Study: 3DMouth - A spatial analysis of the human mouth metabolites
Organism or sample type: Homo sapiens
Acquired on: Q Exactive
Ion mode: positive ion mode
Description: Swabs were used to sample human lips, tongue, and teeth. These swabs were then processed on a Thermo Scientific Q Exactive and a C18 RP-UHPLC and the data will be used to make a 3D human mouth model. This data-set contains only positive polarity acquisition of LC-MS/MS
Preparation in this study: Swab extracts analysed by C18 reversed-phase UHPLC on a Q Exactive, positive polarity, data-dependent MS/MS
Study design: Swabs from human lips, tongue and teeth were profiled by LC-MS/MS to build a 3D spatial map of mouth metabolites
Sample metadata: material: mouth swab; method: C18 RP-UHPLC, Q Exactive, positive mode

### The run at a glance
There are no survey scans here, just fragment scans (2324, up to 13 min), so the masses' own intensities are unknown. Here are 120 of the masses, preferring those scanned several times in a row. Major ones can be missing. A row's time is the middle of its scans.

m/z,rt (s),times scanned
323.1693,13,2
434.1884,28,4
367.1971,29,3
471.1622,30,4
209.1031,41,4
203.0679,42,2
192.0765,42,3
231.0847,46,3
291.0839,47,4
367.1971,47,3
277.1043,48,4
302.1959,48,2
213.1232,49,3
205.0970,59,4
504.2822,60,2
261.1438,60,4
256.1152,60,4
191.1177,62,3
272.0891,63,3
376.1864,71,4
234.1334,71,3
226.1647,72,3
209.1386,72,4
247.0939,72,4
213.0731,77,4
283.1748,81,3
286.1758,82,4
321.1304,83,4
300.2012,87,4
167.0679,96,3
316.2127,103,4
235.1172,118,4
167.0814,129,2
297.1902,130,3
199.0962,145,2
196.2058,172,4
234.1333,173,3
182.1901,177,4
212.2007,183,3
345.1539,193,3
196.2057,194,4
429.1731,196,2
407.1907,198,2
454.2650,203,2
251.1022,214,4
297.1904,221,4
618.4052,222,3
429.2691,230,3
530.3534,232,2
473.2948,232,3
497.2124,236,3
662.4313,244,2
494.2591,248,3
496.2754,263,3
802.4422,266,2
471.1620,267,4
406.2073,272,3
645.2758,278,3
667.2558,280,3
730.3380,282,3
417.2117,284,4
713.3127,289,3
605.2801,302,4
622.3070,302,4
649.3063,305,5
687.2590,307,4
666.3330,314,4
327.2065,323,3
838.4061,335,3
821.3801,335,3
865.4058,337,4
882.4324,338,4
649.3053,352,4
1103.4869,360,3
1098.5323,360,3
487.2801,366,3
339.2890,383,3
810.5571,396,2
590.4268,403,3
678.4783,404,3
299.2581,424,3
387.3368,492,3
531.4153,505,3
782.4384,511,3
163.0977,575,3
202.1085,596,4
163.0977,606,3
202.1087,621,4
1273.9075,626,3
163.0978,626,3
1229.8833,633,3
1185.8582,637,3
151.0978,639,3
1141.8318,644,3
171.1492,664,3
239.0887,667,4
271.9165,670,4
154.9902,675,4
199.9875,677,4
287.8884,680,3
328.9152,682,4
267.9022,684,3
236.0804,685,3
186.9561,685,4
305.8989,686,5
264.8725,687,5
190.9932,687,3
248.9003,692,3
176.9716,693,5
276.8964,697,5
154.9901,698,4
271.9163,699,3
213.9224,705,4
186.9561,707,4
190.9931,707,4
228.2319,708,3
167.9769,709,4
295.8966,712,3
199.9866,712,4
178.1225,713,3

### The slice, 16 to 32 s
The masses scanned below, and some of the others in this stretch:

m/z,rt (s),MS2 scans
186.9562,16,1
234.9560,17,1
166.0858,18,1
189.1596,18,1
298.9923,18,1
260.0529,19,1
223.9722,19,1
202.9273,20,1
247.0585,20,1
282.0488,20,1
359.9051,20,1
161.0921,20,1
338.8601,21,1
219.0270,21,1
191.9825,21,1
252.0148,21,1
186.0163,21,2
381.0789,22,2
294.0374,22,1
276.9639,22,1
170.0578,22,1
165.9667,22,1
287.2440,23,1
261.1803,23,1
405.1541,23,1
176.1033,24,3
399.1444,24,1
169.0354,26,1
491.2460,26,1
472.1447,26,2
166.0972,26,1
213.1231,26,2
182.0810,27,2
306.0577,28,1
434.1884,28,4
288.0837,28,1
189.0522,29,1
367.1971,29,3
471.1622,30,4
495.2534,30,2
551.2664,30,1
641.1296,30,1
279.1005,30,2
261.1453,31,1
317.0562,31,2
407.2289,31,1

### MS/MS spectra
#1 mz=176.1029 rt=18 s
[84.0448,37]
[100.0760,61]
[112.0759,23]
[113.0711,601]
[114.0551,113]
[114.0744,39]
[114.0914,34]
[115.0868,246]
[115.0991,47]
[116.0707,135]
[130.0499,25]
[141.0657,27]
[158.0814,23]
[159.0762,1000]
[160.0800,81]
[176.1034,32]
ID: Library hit: Citrulline; C6H13N3O3; [M+H]+; NC(CCCNC(=N)O)C(=O)O. (Carboxylic acids and derivatives)

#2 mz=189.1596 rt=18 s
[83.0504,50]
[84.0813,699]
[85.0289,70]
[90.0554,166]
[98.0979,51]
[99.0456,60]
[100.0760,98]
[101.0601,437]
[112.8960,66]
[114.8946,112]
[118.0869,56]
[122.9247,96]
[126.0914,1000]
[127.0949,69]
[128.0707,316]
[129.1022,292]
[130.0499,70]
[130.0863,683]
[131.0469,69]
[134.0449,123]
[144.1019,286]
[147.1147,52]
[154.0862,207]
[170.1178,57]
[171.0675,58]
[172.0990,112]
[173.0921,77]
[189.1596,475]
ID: Composition C9H21N2O2+; not identified further. Estimated probability 0.97.

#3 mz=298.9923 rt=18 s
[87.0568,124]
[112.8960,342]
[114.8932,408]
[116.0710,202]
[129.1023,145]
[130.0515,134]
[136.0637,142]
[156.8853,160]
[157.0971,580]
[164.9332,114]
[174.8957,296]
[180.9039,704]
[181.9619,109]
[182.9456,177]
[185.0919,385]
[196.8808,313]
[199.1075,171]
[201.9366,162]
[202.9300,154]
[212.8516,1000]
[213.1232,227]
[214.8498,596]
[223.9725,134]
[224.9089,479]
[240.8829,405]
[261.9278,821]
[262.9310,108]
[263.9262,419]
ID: Reads as inorganic or metal-containing ion. Estimated probability 0.65.

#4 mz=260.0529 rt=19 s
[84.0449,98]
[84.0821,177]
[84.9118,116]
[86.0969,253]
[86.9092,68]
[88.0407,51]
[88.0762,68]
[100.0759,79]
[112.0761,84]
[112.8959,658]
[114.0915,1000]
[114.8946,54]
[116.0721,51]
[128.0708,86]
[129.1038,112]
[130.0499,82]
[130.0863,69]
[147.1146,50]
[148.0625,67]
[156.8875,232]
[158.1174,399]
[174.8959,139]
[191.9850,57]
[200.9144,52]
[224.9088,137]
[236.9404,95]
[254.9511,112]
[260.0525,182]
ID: Ion formula probably C6H15NO8P+. The call may need more than this one scan. Some main peaks are unassigned, so the spectrum may be mixed.

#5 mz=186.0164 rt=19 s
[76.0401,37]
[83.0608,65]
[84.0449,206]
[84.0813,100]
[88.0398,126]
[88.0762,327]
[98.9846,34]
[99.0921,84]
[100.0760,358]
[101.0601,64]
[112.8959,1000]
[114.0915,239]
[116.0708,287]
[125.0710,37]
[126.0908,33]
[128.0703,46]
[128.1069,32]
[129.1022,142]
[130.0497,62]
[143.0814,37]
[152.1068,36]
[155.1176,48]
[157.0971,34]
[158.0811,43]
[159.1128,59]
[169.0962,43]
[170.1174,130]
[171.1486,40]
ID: Mass differences fit H3PO4 to 88.0398. Composition C3H9NO6P+; not identified further. This scan alone may not settle the call. Some main peaks are unassigned, so the spectrum may be mixed.

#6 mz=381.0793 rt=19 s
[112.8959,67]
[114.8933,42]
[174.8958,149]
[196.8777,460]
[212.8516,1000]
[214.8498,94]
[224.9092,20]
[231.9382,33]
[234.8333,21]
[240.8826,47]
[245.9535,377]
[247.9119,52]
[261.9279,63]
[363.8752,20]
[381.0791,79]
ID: Reads as inorganic or metal-containing ion. Estimated probability 0.80.

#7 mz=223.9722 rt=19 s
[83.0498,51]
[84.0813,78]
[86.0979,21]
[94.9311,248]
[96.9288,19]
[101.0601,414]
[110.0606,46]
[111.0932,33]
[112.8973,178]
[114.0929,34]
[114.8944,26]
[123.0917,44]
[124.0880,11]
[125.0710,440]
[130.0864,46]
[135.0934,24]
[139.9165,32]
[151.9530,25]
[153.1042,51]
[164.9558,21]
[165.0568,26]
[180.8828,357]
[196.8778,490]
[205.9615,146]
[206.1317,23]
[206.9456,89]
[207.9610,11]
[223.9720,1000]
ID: Mass differences fit NH3 to 206.9456, H2O to 205.9615, C5H7NO3 to 94.9311.

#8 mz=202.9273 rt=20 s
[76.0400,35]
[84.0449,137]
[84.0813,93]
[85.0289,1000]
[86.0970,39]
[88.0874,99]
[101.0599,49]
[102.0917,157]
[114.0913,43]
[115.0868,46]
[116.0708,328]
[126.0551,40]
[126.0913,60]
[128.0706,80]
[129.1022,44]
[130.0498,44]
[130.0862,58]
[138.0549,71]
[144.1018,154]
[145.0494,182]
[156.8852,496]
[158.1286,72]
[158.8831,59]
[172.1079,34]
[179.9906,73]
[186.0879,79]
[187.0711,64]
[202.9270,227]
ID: Mass differences fit C2H6O to 156.8852.

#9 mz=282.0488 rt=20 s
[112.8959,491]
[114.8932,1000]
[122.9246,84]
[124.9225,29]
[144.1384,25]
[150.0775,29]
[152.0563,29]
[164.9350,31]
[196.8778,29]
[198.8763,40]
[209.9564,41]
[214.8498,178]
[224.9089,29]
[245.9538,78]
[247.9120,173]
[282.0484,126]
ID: Reads as inorganic or metal-containing ion. Estimated probability 0.80.

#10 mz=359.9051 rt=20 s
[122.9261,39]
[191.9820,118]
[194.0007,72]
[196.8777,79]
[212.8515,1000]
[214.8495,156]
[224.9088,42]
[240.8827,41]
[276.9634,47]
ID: Reads as inorganic or metal-containing ion. Estimated probability 0.65.

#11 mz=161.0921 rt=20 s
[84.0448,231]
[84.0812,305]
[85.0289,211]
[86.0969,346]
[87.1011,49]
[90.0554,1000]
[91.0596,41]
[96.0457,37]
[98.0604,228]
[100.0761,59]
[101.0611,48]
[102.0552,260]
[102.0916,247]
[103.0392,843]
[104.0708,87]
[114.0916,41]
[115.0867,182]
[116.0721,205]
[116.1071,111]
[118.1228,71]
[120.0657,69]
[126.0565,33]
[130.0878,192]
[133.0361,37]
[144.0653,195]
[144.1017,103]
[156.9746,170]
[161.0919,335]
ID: Likely formula C6H12N2O3 ([M+H]+, ion C6H13N2O3+). Estimated probability 0.94.

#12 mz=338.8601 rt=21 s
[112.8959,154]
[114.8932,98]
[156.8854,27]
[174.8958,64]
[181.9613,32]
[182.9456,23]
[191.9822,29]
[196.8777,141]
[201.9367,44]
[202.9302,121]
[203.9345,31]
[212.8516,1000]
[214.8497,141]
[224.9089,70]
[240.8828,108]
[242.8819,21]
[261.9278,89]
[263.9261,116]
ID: Reads as inorganic or metal-containing ion. Estimated probability 0.65.

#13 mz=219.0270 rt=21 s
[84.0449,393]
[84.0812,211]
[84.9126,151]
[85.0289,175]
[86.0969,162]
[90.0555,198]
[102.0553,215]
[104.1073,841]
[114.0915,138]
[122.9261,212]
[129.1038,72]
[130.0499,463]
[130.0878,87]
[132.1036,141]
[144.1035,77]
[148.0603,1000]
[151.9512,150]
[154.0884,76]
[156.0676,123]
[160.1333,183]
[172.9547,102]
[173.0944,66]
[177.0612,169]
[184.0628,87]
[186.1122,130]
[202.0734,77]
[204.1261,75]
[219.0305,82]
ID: Low-mass fragments fit 130.0499 C5H8NO3+, 102.0553 C4H8NO2+, 90.0555 C3H8NO2+, 85.0289 C4H5O2+, 84.0449 C4H6NO+.

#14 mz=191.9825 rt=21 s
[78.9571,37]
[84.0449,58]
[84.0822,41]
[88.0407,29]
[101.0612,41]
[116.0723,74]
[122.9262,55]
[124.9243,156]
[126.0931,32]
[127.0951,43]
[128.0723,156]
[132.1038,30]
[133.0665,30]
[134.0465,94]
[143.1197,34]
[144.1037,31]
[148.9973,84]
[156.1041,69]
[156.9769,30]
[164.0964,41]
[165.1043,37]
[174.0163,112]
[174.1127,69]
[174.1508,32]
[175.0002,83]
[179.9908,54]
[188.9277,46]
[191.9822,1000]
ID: Unassigned.

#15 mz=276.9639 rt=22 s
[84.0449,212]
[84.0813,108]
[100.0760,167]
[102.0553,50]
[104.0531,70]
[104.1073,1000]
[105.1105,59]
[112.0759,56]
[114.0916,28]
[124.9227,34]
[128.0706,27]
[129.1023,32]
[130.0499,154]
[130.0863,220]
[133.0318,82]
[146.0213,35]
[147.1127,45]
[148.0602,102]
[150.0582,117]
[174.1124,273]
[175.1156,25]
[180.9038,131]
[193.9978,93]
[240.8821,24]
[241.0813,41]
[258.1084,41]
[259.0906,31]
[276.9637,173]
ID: Unknown.

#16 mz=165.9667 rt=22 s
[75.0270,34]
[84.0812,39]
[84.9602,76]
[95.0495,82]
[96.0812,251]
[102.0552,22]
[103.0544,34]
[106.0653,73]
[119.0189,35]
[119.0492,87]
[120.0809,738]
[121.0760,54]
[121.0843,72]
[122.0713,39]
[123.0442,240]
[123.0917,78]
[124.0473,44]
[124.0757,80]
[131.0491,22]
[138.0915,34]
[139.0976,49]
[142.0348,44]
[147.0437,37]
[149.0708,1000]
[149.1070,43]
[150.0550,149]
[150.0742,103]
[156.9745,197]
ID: No annotation.

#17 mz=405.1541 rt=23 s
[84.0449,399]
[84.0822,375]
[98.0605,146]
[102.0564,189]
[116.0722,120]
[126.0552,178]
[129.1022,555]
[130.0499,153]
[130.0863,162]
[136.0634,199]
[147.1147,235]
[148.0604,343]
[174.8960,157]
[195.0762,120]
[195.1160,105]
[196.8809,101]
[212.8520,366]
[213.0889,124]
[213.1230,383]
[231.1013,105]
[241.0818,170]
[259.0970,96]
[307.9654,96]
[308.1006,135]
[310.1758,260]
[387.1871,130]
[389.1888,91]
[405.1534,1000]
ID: Mass differences fit C6H10O4 to 259.0970. Low-mass fragments fit 130.0863 C6H12NO2+, 130.0499 C5H8NO3+, 129.1022 C6H13N2O+, 126.0552 C6H8NO2+, 84.0449 C4H6NO+.

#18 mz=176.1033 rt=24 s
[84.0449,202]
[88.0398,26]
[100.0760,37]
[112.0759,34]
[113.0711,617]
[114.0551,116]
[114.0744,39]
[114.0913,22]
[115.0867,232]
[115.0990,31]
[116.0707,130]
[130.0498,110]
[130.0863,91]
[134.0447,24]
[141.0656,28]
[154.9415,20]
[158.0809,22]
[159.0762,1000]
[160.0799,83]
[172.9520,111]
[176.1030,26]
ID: Formula C6H13N3O3, ion [M+H]+. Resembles Citrulline (C(CNC(=N)O)CC(N)C(=O)O) but not peak for peak; possibly an isomer.

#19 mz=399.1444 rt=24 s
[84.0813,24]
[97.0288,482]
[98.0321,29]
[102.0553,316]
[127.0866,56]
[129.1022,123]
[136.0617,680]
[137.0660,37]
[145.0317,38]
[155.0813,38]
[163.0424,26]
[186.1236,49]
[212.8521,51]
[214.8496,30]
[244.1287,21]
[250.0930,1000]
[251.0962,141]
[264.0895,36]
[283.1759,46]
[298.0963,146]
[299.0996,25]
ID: Putatively S-adenosyl-L-methionine (C15H22N6O5S, [M+H]+): C[S+](CCC(N)C(=O)[O-])CC1OC(n2cnc3c(N)ncnc32)C(O)C1O. Class: Nucleosides, nucleotides, and analogues / 5-deoxyribonucleosides.

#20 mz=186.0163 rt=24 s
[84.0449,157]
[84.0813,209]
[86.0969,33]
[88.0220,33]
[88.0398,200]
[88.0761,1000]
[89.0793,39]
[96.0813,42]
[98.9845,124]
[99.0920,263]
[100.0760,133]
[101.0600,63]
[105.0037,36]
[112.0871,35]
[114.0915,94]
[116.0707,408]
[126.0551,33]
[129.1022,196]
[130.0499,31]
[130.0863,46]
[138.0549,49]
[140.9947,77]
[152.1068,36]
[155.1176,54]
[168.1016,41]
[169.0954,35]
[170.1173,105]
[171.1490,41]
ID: Mass differences fit H3PO4 to 88.0398. Composition C3H9NO6P+; not identified further. This scan alone may not settle the call. Some main peaks are unassigned, so the spectrum may be mixed.

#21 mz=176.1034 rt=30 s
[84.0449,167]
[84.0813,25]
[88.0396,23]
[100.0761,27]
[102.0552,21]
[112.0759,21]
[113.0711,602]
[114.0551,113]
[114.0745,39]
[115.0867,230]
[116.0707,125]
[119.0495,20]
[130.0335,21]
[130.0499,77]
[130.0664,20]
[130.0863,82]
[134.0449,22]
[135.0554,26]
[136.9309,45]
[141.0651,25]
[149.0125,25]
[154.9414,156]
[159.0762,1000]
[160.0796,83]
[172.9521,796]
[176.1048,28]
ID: Mass differences fit NH3 to 159.0762. [M+H]+ of C6H13N3O3; best candidate, uncertain: Citrulline, NC(=O)NCCCC(N)C(=O)O. Estimated probability 0.64. Likely class: Carboxylic acids and derivatives.
Candidates for C6H13N3O3 [M+H]+, with the chance of each: 0.64 Citrulline, NC(=O)NCCCC(N)C(=O)O | 0.36 not listed

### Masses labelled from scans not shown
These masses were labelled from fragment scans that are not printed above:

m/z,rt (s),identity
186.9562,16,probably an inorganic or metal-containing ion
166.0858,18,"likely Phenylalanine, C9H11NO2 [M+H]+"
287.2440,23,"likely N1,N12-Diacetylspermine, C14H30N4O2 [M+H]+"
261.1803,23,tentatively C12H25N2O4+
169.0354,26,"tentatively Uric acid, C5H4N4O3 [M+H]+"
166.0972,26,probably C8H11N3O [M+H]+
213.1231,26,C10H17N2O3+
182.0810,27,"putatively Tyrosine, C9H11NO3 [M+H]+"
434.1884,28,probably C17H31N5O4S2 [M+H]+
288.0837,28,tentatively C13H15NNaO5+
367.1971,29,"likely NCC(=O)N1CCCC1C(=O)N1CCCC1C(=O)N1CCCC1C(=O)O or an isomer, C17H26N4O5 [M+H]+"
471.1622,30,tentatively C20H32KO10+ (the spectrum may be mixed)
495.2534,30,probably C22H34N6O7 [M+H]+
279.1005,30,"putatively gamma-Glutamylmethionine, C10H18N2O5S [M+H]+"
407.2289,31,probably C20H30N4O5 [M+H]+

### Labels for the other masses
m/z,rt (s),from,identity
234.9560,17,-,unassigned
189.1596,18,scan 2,C9H21N2O2+
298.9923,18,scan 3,probably an inorganic or metal-containing ion
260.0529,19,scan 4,tentatively C6H15NO8P+ (the spectrum may be mixed)
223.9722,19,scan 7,unassigned
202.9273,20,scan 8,unassigned
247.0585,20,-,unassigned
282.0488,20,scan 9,probably an inorganic or metal-containing ion
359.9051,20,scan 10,probably an inorganic or metal-containing ion
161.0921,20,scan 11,probably C6H12N2O3 [M+H]+
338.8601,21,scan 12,probably an inorganic or metal-containing ion
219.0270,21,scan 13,unassigned
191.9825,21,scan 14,unassigned
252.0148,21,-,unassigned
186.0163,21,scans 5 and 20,probably C3H9NO6P+ (the spectrum may be mixed)
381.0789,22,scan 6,probably an inorganic or metal-containing ion
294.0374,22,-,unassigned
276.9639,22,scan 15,unassigned
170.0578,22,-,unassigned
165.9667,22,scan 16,unassigned
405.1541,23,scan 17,unassigned
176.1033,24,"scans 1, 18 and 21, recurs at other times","putatively Citrulline, C6H13N3O3 [M+H]+ (perhaps background, or a peak's tail)"
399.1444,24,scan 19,"putatively S-adenosyl-L-methionine, C15H22N6O5S [M+H]+"
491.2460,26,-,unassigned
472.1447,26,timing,probably [M+K]+ of the molecule that gives 434.1884 (C17H31N5O4S2)
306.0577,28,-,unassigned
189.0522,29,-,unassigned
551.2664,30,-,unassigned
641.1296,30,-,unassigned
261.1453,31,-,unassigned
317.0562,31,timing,probably [M+K]+ of the molecule that gives 279.1005 (putatively gamma-Glutamylmethionine)

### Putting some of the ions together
- At 28 s, 2 masses probably come from one molecule, C17H31N5O4S2: 434.1884 [M+H]+ and 472.1447 [M+K]+.
- At 30 s, 2 masses probably come from one molecule, putatively gamma-Glutamylmethionine (C10H18N2O5S): 279.1005 [M+H]+ and 317.0562 [M+K]+.